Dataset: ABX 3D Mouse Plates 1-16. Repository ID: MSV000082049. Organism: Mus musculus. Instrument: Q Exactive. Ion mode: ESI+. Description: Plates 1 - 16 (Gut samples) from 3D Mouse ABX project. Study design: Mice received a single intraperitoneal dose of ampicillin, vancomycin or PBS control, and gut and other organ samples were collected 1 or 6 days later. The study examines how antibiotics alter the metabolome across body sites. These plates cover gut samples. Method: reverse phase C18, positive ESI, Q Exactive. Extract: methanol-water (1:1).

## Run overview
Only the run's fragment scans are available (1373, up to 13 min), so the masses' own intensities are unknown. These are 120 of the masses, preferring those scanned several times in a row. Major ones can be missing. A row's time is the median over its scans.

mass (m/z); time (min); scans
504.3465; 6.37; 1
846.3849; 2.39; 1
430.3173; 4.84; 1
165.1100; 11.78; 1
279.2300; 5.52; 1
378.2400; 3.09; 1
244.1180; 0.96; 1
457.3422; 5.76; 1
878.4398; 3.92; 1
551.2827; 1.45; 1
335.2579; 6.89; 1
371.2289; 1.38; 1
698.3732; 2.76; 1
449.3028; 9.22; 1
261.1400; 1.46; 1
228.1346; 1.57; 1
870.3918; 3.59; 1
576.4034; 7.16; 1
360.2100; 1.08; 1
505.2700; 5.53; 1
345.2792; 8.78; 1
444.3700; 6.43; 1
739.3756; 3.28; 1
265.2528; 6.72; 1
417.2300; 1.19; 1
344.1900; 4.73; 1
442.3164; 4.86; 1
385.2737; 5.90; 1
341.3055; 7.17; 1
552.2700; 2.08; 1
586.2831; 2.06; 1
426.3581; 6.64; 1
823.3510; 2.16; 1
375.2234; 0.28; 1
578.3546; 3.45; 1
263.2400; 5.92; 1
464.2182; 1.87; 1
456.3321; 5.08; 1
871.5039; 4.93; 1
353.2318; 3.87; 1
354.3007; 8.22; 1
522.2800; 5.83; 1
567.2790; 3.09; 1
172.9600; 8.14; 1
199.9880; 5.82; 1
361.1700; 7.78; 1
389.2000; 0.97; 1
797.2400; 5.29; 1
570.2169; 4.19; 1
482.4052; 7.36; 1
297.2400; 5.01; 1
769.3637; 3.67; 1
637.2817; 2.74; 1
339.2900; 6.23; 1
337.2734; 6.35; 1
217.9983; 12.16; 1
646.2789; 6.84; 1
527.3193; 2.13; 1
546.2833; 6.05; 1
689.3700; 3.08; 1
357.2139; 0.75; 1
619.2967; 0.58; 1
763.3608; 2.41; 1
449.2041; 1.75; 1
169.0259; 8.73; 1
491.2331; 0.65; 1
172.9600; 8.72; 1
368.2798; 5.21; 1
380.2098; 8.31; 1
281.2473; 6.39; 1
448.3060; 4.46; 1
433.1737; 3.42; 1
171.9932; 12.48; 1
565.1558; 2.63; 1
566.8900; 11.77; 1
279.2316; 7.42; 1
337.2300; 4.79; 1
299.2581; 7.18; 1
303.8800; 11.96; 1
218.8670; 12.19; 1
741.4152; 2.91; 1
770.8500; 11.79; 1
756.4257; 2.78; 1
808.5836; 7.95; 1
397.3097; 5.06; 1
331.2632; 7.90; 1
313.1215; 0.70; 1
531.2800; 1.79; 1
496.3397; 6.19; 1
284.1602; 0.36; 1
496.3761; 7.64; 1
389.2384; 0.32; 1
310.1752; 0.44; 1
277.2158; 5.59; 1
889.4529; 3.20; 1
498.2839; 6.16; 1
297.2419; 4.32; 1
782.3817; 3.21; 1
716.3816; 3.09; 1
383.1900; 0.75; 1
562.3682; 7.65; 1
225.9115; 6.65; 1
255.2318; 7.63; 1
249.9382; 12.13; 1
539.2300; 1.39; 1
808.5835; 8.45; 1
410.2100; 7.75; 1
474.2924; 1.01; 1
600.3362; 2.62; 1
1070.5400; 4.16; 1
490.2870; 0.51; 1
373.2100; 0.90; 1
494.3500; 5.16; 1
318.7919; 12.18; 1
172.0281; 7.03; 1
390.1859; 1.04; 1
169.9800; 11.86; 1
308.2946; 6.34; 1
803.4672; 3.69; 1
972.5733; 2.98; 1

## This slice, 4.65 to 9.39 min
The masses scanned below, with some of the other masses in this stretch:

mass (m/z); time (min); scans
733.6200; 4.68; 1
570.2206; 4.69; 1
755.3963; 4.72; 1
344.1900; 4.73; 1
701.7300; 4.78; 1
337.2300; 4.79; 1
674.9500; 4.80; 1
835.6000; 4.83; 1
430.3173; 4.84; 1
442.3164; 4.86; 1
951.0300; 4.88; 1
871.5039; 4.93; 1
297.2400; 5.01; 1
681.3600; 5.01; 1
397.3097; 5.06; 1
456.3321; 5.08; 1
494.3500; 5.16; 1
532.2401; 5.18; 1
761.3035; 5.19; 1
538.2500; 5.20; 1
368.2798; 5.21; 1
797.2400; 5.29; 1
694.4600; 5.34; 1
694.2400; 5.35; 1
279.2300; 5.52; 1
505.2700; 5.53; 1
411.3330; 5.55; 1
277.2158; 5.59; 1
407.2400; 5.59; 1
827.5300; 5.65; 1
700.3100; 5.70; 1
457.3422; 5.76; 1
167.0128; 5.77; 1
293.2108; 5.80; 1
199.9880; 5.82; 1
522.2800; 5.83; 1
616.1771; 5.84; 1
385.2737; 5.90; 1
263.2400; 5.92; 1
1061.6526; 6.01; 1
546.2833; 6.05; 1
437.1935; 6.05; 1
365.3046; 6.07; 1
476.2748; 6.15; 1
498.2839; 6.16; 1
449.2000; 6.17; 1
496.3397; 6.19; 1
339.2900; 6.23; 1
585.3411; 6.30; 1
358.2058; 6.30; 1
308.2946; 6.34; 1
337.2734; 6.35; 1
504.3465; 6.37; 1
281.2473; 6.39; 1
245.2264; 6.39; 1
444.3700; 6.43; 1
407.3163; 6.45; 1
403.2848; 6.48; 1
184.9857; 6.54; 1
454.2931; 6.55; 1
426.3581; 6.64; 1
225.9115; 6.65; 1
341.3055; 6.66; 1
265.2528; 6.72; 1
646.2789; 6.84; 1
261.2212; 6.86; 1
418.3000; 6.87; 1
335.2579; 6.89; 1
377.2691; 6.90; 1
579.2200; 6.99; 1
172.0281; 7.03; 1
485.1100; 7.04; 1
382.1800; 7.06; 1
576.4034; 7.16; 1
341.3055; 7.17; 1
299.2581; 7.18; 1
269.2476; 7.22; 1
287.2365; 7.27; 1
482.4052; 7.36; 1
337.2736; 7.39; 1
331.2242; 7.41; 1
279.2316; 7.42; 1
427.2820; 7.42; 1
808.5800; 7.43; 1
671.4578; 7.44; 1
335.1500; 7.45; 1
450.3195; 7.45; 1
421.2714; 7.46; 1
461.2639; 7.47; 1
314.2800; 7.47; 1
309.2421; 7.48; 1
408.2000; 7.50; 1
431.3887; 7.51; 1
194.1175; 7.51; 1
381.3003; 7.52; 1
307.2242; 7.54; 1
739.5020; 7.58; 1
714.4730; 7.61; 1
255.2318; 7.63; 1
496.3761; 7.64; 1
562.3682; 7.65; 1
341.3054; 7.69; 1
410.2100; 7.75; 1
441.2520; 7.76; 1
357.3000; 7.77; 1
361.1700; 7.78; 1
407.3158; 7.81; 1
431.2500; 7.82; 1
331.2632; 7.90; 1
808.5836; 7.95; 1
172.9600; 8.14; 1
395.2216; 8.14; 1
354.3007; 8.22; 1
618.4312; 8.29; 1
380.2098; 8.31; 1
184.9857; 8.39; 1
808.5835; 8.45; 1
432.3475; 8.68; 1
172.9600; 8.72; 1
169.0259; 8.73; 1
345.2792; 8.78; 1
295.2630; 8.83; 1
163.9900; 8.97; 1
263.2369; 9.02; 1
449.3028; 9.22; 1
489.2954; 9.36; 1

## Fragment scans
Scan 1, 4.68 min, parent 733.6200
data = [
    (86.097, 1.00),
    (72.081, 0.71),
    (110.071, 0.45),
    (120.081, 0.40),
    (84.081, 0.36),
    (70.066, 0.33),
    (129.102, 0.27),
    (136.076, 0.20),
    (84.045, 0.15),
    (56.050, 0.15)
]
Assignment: Small ions: 136.076 C8H10NO+, 129.102 C6H13N2O+, 120.081 C8H10N+, 110.071 C5H8N3+, 86.097 C5H12N+, 84.081 C5H10N+, 84.045 C4H6NO+, 72.081 C4H10N+, 70.066 C4H8N+, 56.050 C3H6N+. Possible markers: 136.076 (tyrosine immonium), 120.081 (phenylalanine immonium), 110.071 (histidine immonium). Candidate ion formulas, none certain: C43H81N4O5+, score 0.20. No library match.

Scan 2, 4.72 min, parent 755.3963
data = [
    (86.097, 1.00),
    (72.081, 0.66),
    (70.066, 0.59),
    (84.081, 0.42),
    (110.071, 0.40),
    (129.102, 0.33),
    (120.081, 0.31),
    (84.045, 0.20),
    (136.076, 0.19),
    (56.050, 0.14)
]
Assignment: Small ions: 136.076 C8H10NO+, 129.102 C6H13N2O+, 120.081 C8H10N+, 110.071 C5H8N3+, 86.097 C5H12N+, 84.081 C5H10N+, 84.045 C4H6NO+, 72.081 C4H10N+, 70.066 C4H8N+, 56.050 C3H6N+. Possible markers: 136.076 (tyrosine immonium), 120.081 (phenylalanine immonium), 110.071 (histidine immonium). No confident formula. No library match.

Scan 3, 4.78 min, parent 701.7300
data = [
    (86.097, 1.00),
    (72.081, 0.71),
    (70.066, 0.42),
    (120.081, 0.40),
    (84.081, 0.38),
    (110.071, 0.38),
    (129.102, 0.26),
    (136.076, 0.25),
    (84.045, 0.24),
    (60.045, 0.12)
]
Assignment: Small ions: 136.076 C8H10NO+, 129.102 C6H13N2O+, 120.081 C8H10N+, 110.071 C5H8N3+, 86.097 C5H12N+, 84.081 C5H10N+, 84.045 C4H6NO+, 72.081 C4H10N+, 70.066 C4H8N+, 60.045 C2H6NO+. Possible markers: 136.076 (tyrosine immonium), 120.081 (phenylalanine immonium), 110.071 (histidine immonium). Candidate ion formulas, none certain: C47H93N2O+, score 0.36. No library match.

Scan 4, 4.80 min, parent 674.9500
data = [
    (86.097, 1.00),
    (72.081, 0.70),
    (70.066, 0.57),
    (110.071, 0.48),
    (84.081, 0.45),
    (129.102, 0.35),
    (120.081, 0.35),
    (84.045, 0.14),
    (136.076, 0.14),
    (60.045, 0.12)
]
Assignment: Small ions: 136.076 C8H10NO+, 129.102 C6H13N2O+, 120.081 C8H10N+, 110.071 C5H8N3+, 86.097 C5H12N+, 84.081 C5H10N+, 84.045 C4H6NO+, 72.081 C4H10N+, 70.066 C4H8N+, 60.045 C2H6NO+. Possible markers: 120.081 (phenylalanine immonium), 110.071 (histidine immonium), 86.097 (leucine or isoleucine immonium). No confident formula. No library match.

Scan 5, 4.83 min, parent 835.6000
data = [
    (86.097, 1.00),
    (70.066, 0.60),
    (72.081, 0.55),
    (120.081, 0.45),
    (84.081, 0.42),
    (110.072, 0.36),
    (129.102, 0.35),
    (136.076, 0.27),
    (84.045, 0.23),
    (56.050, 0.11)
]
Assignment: Small ions: 136.076 C8H10NO+, 129.102 C6H13N2O+, 120.081 C8H10N+, 110.072 C5H8N3+, 86.097 C5H12N+, 84.081 C5H10N+, 84.045 C4H6NO+, 72.081 C4H10N+, 70.066 C4H8N+, 56.050 C3H6N+. Possible markers: 136.076 (tyrosine immonium), 120.081 (phenylalanine immonium), 110.072 (histidine immonium). No confident formula. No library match.

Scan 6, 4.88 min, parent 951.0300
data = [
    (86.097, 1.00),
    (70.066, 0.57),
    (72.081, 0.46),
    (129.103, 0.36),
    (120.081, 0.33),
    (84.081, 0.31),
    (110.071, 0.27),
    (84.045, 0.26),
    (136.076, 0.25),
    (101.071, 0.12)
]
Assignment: Small ions: 136.076 C8H10NO+, 129.103 C6H13N2O+, 120.081 C8H10N+, 110.071 C5H8N3+, 101.071 C4H9N2O+, 86.097 C5H12N+, 84.081 C5H10N+, 84.045 C4H6NO+, 72.081 C4H10N+, 70.066 C4H8N+. Possible markers: 136.076 (tyrosine immonium), 120.081 (phenylalanine immonium), 110.071 (histidine immonium). No confident formula. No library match.

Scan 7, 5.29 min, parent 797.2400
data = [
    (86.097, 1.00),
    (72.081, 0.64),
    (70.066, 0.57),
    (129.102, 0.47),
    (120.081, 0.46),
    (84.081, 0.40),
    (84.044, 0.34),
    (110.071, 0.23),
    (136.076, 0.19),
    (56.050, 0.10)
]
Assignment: Small ions: 136.076 C8H10NO+, 129.102 C6H13N2O+, 120.081 C8H10N+, 110.071 C5H8N3+, 86.097 C5H12N+, 84.081 C5H10N+, 84.044 C4H6NO+, 72.081 C4H10N+, 70.066 C4H8N+, 56.050 C3H6N+. Possible markers: 136.076 (tyrosine immonium), 120.081 (phenylalanine immonium), 110.071 (histidine immonium). No confident formula. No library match.

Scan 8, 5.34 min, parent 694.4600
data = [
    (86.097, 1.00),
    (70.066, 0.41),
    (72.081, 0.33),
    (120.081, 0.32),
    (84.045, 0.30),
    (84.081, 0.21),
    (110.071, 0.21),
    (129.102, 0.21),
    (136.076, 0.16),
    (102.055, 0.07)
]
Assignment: Small ions: 136.076 C8H10NO+, 129.102 C6H13N2O+, 120.081 C8H10N+, 110.071 C5H8N3+, 102.055 C4H8NO2+, 86.097 C5H12N+, 84.081 C5H10N+, 84.045 C4H6NO+, 72.081 C4H10N+, 70.066 C4H8N+. Possible markers: 136.076 (tyrosine immonium), 120.081 (phenylalanine immonium), 110.071 (histidine immonium). No confident formula. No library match.

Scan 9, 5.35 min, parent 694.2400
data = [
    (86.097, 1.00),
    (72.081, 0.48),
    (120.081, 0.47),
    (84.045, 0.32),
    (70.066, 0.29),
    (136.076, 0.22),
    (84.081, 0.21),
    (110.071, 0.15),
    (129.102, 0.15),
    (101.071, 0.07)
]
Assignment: Small ions: 136.076 C8H10NO+, 129.102 C6H13N2O+, 120.081 C8H10N+, 110.071 C5H8N3+, 101.071 C4H9N2O+, 86.097 C5H12N+, 84.081 C5H10N+, 84.045 C4H6NO+, 72.081 C4H10N+, 70.066 C4H8N+. Possible markers: 136.076 (tyrosine immonium), 120.081 (phenylalanine immonium), 110.071 (histidine immonium). No confident formula. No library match.

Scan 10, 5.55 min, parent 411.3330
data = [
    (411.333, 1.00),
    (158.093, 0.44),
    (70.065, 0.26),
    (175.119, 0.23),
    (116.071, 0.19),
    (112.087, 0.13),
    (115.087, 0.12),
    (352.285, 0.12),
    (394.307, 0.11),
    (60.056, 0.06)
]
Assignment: [M+H]+ of FA 16:1 amide of arginine, C22H42N4O3; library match, given at the level the spectrum supports. (N-acyl amide).
Peaks: 70.065 C4H8N+; 112.087 C5H10N3+; 115.087 C5H11N2O+; 116.071 C5H10NO2+; 158.093 C6H12N3O2+; 175.119 C6H15N4O2+; 352.285 C21H38NO3+ (CH5N3 lost); 411.333 C22H43N4O3+ (precursor)

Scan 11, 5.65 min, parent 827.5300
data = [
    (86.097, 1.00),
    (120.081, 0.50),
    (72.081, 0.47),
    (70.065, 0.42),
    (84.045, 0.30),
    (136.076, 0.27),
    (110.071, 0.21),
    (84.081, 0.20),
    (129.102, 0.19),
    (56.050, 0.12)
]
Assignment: Small ions: 136.076 C8H10NO+, 129.102 C6H13N2O+, 120.081 C8H10N+, 110.071 C5H8N3+, 86.097 C5H12N+, 84.081 C5H10N+, 84.045 C4H6NO+, 72.081 C4H10N+, 70.065 C4H8N+, 56.050 C3H6N+. Possible markers: 136.076 (tyrosine immonium), 120.081 (phenylalanine immonium), 110.071 (histidine immonium). No confident formula. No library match.

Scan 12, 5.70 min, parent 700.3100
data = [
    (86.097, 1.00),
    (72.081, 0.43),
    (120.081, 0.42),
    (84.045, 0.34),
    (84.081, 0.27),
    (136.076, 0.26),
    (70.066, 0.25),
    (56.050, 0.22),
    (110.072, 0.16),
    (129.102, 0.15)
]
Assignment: Small ions: 136.076 C8H10NO+, 129.102 C6H13N2O+, 120.081 C8H10N+, 110.072 C5H8N3+, 86.097 C5H12N+, 84.081 C5H10N+, 84.045 C4H6NO+, 72.081 C4H10N+, 70.066 C4H8N+, 56.050 C3H6N+. Possible markers: 136.076 (tyrosine immonium), 120.081 (phenylalanine immonium), 110.072 (histidine immonium). No confident formula. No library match.

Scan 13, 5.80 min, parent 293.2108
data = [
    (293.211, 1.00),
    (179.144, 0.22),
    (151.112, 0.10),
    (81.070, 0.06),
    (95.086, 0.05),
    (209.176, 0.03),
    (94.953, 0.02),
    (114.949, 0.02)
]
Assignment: Tentative composition C18H29O3+. Confidence 0.79.
Peaks: 81.070 C6H9+; 95.086 C7H11+; 151.112 C10H15O+; 179.144 C12H19O+; 293.211 C18H29O3+ (precursor)

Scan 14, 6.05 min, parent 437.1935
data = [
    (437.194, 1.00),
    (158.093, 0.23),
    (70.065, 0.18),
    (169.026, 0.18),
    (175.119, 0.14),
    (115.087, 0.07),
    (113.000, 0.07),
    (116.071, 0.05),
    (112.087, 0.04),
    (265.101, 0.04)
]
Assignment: Small ions: 158.093 C6H12N3O2+, 116.071 C5H10NO2+, 115.087 C5H11N2O+, 112.087 C5H10N3+, 70.065 C4H8N+. Possible markers: 70.065 (proline immonium). No confident formula. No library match.

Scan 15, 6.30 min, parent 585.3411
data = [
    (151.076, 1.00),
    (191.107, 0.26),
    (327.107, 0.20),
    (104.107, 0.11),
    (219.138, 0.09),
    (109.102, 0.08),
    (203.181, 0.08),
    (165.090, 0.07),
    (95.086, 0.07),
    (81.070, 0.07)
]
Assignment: Small ions: 151.076 C9H11O2+, 109.102 C8H13+, 104.107 C5H14NO+, 95.086 C7H11+, 81.070 C6H9+. No confident formula. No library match.

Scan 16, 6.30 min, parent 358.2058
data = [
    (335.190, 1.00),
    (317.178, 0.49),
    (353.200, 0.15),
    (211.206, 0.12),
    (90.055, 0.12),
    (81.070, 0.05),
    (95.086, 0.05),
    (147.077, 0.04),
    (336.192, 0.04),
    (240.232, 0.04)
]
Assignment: Small ions: 90.055 C3H8NO2+, 81.070 C6H9+. No confident formula. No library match.

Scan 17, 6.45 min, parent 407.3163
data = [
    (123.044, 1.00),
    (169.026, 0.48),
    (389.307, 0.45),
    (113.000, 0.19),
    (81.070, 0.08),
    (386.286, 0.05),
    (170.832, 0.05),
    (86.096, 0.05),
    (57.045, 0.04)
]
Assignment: The ion is C25H43O4+. A better scan would help confirm this.

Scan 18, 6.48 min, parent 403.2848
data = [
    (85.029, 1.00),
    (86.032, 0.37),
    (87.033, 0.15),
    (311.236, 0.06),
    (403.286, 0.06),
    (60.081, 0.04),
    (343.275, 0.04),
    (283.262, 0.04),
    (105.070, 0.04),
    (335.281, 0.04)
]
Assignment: Tentative composition C25H39O4+. A better scan would help confirm this. Confidence 0.74.
Peaks: 85.029 C4H5O2+; 283.262 C18H35O2+; 403.286 C25H39O4+ (precursor)

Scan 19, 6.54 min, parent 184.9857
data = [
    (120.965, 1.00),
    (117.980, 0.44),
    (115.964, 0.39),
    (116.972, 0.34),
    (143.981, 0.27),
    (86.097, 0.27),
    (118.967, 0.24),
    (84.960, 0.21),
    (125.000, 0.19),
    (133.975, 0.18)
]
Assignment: Likely inorganic or metal-containing ion. Confidence 0.80.

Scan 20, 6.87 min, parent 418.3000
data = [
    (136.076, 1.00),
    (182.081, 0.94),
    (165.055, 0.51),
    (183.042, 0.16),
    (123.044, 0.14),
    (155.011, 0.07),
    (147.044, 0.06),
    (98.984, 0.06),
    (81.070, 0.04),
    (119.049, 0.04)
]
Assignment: Small ions: 136.076 C8H10NO+, 123.044 C7H7O2+. Possible markers: 136.076 (tyrosine immonium). Candidate ion formulas, none certain: C22H44NO4S+, score 0.11. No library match.

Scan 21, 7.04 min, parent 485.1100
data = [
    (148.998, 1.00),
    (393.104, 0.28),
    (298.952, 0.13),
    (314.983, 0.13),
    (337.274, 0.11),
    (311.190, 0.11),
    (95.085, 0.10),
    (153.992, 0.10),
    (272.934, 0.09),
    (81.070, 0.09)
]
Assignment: Small ions: 95.085 C7H11+, 81.070 C6H9+. No confident formula. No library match.

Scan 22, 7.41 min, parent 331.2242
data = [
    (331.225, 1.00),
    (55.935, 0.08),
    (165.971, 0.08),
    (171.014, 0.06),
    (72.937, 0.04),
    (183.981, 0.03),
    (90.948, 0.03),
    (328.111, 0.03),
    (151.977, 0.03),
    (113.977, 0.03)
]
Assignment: No confident formula. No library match.

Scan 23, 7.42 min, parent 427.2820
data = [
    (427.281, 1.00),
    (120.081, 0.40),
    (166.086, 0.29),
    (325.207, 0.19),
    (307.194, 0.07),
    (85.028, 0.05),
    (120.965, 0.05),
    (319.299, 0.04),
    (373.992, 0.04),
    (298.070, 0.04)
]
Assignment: Small ions: 120.081 C8H10N+, 85.028 C4H5O2+. Possible markers: 120.081 (phenylalanine immonium). No confident formula. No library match.

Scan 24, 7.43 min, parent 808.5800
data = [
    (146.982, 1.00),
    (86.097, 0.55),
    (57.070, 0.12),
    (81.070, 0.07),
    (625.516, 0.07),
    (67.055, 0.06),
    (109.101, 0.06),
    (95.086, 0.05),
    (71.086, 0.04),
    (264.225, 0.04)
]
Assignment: C44H84NNaO8P+; most likely C44H84NO8P as [M+Na]+. No structure assigned. Confidence 0.83. Likely class: Glycerophospholipids.
Peaks: 57.070 C4H9+; 67.055 C5H7+; 81.070 C6H9+; 86.097 C5H12N+; 95.086 C7H11+; 109.101 C8H13+; 146.982 C2H5NaO4P+

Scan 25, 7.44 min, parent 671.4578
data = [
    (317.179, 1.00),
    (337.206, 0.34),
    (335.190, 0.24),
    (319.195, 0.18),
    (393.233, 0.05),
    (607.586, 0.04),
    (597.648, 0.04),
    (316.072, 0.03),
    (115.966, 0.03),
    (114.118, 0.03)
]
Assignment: Candidate ion formulas, none certain: C37H69O6P2+, score 0.09. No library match.

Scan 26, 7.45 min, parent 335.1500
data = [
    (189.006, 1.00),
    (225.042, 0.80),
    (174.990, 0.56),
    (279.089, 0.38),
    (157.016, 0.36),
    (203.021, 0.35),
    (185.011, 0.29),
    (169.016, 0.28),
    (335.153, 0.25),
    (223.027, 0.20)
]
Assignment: Likely nickel adduct ion: NiC16H27N3O+. Confidence 0.84.

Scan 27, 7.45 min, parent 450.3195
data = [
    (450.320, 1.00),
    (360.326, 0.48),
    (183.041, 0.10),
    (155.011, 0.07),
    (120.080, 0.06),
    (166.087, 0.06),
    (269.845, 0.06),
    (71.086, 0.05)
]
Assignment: Tentative composition C24H45NNaO5+. A better scan would help confirm this. Confidence 0.71.
Peaks: 71.086 C5H11+; 120.080 C8H10N+; 166.087 C9H12NO2+; 450.320 C24H45NNaO5+ (precursor)

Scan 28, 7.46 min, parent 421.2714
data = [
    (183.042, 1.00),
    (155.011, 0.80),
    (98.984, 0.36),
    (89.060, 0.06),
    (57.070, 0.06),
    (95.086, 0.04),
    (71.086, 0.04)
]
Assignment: Tentative composition C21H42O6P+. Confidence 0.58.
Peaks: 57.070 C4H9+; 95.086 C7H11+; 98.984 H4O4P+; 155.011 C3H8O5P+; 183.042 C5H12O5P+

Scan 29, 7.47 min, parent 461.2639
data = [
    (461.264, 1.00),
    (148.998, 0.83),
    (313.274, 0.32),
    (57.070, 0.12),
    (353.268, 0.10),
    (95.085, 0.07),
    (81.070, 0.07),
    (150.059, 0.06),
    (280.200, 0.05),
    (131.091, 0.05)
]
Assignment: [M+Na]+ of C21H43O7P; a weak lead is CCCCCCCCCCCCCCCC(=O)OCC(O)COP(=O)(O)OCC or something close to it. Confidence 0.53. Likely class: Glycerophospholipids.
Peaks: 57.070 C4H9+; 81.070 C6H9+; 95.085 C7H11+; 148.998 C2H7NaO4P+; 313.274 C19H37O3+; 461.264 C21H43NaO7P+ (precursor)

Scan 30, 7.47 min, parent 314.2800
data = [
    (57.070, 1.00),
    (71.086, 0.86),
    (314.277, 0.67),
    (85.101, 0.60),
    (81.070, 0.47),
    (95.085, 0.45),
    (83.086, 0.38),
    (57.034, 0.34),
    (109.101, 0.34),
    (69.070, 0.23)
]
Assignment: Small ions: 109.101 C8H13+, 95.085 C7H11+, 85.101 C6H13+, 83.086 C6H11+, 81.070 C6H9+, 71.086 C5H11+, 69.070 C5H9+, 57.070 C4H9+, 57.034 C3H5O+. Candidate ion formulas, none certain: C17H36N3O2+, score 0.41. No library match.

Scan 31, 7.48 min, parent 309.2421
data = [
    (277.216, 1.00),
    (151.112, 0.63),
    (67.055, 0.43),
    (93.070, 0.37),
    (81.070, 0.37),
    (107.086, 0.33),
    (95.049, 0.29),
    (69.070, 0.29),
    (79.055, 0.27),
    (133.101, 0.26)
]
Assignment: Likely the lipid FA 18:3;O methyl ester (C19H32O3, [M+H]+). Confidence 0.75.
Peaks: 67.055 C5H7+; 69.070 C5H9+; 79.055 C6H7+; 81.070 C6H9+; 93.070 C7H9+; 95.049 C6H7O+; 107.086 C8H11+; 133.101 C10H13+; 151.112 C10H15O+; 277.216 C18H29O2+ (CH4O lost)

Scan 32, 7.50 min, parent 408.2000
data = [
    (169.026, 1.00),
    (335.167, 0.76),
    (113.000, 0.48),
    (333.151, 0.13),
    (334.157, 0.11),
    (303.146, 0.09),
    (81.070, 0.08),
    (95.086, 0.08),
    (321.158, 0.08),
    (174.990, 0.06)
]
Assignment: Small ions: 95.086 C7H11+, 81.070 C6H9+. No confident formula. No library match.

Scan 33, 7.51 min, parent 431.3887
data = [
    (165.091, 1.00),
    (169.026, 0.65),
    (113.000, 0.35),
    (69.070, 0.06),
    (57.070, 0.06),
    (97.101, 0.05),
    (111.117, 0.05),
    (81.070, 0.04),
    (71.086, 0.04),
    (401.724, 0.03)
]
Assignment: [M+H]+ of C29H50O2; a weak lead is alpha-Tocopherol, Cc1c(C)c2c(c(C)c1O)CCC(C)(CCCC(C)CCCC(C)CCCC(C)C)O2 or something close to it. Much of the strong signal is not assigned to this ion.

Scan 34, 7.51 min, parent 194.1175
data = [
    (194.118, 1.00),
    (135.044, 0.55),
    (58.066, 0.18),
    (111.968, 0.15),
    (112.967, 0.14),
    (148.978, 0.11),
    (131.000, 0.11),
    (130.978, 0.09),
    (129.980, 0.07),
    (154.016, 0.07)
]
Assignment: C11H16NO2+; most likely C11H16NO2 as [M]+. No structure assigned.

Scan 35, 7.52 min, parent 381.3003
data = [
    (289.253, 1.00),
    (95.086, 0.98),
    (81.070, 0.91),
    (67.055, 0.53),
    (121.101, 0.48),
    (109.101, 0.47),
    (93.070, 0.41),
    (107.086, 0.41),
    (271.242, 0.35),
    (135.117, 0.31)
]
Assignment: C23H41O4+; most likely C23H40O4 as [M+H]+. No structure assigned. Confidence 0.97. Likely class: Glycerolipids.
Peaks: 67.055 C5H7+; 81.070 C6H9+; 93.070 C7H9+; 95.086 C7H11+; 107.086 C8H11+; 109.101 C8H13+; 121.101 C9H13+; 135.117 C10H15+; 271.242 C20H31+; 289.253 C20H33O+ (C3H8O3 lost)

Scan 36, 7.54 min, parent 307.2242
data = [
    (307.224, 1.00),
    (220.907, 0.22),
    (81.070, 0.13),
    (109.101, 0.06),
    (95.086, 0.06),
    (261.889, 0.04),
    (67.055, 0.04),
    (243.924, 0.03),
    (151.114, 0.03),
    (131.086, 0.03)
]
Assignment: The ion is C17H32NaO3+. This ion alone may not settle the call.

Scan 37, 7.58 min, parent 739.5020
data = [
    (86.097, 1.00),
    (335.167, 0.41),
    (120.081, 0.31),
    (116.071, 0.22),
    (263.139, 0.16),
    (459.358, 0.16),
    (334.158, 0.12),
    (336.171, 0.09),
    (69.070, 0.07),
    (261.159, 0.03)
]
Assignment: C42H67N4O7+; most likely C42H66N4O7 as [M+H]+. No structure assigned. Confidence 0.89.
Peaks: 69.070 C5H9+; 86.097 C5H12N+; 116.071 C5H10NO2+; 120.081 C8H10N+; 263.139 C14H19N2O3+; 334.158 C25H20N+; 335.167 C25H21N+•; 459.358 C28H47N2O3+
Possible structures for C42H66N4O7 [M+H]+ (probability): 0.18 CCCCCC=CCC=CCCCCCCCC(=O)NC(C(=O)NC(C(=O)NC(Cc1ccccc1)C(=O)N1CCCC1C(=O)O)C(C)CC)C(C)O (in silico); 0.82 something else

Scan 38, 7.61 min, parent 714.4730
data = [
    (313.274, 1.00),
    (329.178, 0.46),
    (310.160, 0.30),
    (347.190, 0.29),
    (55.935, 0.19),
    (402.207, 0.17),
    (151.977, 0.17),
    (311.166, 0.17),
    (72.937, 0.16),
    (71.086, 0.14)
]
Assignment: Small ions: 71.086 C5H11+. No confident formula. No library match.

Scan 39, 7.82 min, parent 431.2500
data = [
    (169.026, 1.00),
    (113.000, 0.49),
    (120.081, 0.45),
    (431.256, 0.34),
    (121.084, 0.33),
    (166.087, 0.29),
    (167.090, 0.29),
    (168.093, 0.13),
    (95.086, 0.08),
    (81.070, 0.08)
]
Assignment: Small ions: 120.081 C8H10N+, 95.086 C7H11+, 81.070 C6H9+. Possible markers: 120.081 (phenylalanine immonium). No confident formula. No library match.

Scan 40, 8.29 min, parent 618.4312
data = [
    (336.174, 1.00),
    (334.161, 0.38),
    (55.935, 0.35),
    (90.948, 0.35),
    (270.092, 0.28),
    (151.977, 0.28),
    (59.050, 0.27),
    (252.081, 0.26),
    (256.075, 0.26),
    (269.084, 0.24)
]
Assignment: Small ions: 59.050 C3H7O+. No confident formula. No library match.

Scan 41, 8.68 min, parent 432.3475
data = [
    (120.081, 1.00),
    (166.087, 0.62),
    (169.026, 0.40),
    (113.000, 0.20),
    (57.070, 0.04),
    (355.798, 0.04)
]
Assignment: [M+H]+ of C27H45NO3; a weak lead is N-Stearoyl phenylalanine, CCCCCCCCCCCCCCCCCC(=O)NC(Cc1ccccc1)C(=O)O or something close to it. Confidence 0.59. Likely class: Carboxylic acids and derivatives.
Peaks: 57.070 C4H9+; 120.081 C8H10N+; 166.087 C9H12NO2+

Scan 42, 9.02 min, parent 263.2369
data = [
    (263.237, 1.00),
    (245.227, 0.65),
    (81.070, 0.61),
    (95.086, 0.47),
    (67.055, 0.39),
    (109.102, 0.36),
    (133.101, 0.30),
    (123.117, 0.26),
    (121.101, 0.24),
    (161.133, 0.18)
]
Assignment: The ion is C18H31O+. Confidence 1.00. Likely class: Fatty Acyls.
Peaks: 67.055 C5H7+; 81.070 C6H9+; 95.086 C7H11+; 109.102 C8H13+; 121.101 C9H13+; 123.117 C9H15+; 133.101 C10H13+; 161.133 C12H17+; 245.227 C18H29+ (H2O lost); 263.237 C18H31O+ (precursor)

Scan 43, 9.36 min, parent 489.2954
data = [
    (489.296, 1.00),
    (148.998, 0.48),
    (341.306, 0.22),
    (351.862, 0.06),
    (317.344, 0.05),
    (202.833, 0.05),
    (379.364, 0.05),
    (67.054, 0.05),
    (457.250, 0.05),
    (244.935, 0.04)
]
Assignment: C23H47NaO7P+; most likely C23H47O7P as [M+Na]+. No structure assigned. Confidence 0.86. Likely class: Glycerophospholipids. A better scan would help confirm this.
Peaks: 67.054 C5H7+; 148.998 C2H7NaO4P+; 341.306 C21H41O3+; 489.296 C23H47NaO7P+ (precursor)
Possible structures for C23H47O7P [M+Na]+ (probability): 0.12 CCCCCCCCCCCCCCCCCC(=O)OCC(O)COP(=O)(O)OCC (in silico); 0.88 something else

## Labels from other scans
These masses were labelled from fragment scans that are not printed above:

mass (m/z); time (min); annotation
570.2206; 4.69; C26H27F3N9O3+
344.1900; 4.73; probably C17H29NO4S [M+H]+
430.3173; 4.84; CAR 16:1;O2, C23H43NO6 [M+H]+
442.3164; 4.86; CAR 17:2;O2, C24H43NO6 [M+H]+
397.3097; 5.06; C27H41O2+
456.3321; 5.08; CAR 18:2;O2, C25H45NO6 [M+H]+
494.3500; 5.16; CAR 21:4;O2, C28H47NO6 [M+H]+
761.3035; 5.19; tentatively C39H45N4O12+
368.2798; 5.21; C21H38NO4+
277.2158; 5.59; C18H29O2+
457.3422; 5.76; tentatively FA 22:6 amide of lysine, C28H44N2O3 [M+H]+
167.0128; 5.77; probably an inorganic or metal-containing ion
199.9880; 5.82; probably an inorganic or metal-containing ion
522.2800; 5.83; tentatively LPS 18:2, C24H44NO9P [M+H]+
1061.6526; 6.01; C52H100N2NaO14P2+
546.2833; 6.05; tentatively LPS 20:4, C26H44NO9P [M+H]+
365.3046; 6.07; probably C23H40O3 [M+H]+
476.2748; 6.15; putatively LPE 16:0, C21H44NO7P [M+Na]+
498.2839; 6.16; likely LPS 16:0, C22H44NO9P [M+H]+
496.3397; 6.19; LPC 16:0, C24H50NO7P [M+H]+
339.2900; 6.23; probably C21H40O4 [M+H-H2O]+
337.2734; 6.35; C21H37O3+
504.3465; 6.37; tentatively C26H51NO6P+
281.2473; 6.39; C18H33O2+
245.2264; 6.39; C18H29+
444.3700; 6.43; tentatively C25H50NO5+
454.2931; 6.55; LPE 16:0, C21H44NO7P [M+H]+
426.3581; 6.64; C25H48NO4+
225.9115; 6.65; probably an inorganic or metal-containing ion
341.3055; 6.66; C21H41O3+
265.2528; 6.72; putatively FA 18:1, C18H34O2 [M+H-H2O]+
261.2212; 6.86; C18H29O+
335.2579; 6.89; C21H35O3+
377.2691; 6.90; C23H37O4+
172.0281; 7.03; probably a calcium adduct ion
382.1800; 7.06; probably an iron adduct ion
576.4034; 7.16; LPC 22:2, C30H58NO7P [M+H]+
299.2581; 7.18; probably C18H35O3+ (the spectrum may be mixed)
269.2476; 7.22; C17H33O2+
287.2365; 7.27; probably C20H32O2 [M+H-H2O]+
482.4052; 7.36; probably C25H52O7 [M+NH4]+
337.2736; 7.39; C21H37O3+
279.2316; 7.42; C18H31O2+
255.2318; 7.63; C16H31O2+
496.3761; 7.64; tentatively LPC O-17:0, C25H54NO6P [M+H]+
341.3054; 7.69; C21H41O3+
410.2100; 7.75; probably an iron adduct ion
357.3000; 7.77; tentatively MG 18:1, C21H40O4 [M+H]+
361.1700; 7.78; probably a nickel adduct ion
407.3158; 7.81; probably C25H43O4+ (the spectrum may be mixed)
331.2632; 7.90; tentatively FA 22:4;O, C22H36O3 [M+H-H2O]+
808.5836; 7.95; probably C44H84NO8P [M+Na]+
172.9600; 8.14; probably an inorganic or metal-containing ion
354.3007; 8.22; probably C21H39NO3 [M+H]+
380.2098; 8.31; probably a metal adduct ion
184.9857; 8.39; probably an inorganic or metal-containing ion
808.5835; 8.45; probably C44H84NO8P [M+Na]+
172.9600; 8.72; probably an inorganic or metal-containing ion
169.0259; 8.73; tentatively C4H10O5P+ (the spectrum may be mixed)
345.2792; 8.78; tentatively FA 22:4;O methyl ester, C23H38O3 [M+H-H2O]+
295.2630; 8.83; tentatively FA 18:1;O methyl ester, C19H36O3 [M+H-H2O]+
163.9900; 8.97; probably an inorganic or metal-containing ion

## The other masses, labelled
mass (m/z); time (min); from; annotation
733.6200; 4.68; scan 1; unlabelled
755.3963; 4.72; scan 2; unlabelled
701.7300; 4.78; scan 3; unlabelled
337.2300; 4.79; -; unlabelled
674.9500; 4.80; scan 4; unlabelled
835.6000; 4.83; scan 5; unlabelled
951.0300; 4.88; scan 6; unlabelled
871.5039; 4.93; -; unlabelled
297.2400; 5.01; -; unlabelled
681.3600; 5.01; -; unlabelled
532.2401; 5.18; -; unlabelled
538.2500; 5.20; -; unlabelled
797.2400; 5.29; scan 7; unlabelled
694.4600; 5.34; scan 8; unlabelled
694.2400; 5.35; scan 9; unlabelled
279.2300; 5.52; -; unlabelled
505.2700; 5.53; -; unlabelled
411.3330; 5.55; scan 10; putatively FA 16:1 amide of arginine, C22H42N4O3 [M+H]+
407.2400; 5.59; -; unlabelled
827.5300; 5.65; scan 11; unlabelled
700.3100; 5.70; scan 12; unlabelled
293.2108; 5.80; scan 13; tentatively C18H29O3+
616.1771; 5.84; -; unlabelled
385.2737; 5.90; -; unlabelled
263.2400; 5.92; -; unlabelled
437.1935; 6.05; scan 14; unlabelled
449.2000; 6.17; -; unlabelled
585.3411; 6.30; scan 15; unlabelled
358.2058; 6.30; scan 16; unlabelled
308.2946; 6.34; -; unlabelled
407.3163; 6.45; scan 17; probably C25H43O4+
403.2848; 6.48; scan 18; tentatively C25H39O4+
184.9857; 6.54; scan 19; probably an inorganic or metal-containing ion
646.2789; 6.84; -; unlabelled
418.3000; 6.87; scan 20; unlabelled
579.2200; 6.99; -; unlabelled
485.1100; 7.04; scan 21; unlabelled
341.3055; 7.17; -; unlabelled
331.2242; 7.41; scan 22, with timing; probably [M+Na]+ of the molecule that gives 309.2421 (likely FA 18:3;O methyl ester)
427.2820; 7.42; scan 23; unlabelled
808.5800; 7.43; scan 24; probably C44H84NO8P [M+Na]+
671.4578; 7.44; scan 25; unlabelled
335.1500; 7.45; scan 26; probably a nickel adduct ion
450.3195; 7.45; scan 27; tentatively C24H45NNaO5+
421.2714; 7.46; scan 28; tentatively C21H42O6P+
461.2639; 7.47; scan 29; tentatively CCCCCCCCCCCCCCCC(=O)OCC(O)COP(=O)(O)OCC or an isomer, C21H43O7P [M+Na]+
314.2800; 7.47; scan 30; unlabelled
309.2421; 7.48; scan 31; likely FA 18:3;O methyl ester, C19H32O3 [M+H]+
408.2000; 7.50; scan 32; unlabelled
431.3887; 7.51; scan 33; tentatively alpha-Tocopherol or an isomer, C29H50O2 [M+H]+ (the spectrum may be mixed)
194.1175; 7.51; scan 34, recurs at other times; probably C11H16NO2 [M]+ (perhaps background, or a peak's tail)
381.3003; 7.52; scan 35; probably C23H40O4 [M+H]+
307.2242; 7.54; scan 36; probably C17H32NaO3+
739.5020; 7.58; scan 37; probably C42H66N4O7 [M+H]+
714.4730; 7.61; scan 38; unlabelled
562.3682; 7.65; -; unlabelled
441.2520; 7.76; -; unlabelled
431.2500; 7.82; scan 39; unlabelled
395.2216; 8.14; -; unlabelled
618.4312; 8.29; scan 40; unlabelled
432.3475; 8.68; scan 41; tentatively N-Stearoyl phenylalanine or an isomer, C27H45NO3 [M+H]+
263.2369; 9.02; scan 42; C18H31O+
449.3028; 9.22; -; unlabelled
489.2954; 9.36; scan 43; probably C23H47O7P [M+Na]+

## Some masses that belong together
- At 7.48 min, 2 masses probably come from one molecule, likely FA 18:3;O methyl ester (C19H32O3): 309.2421 [M+H]+ and 331.2242 [M+Na]+.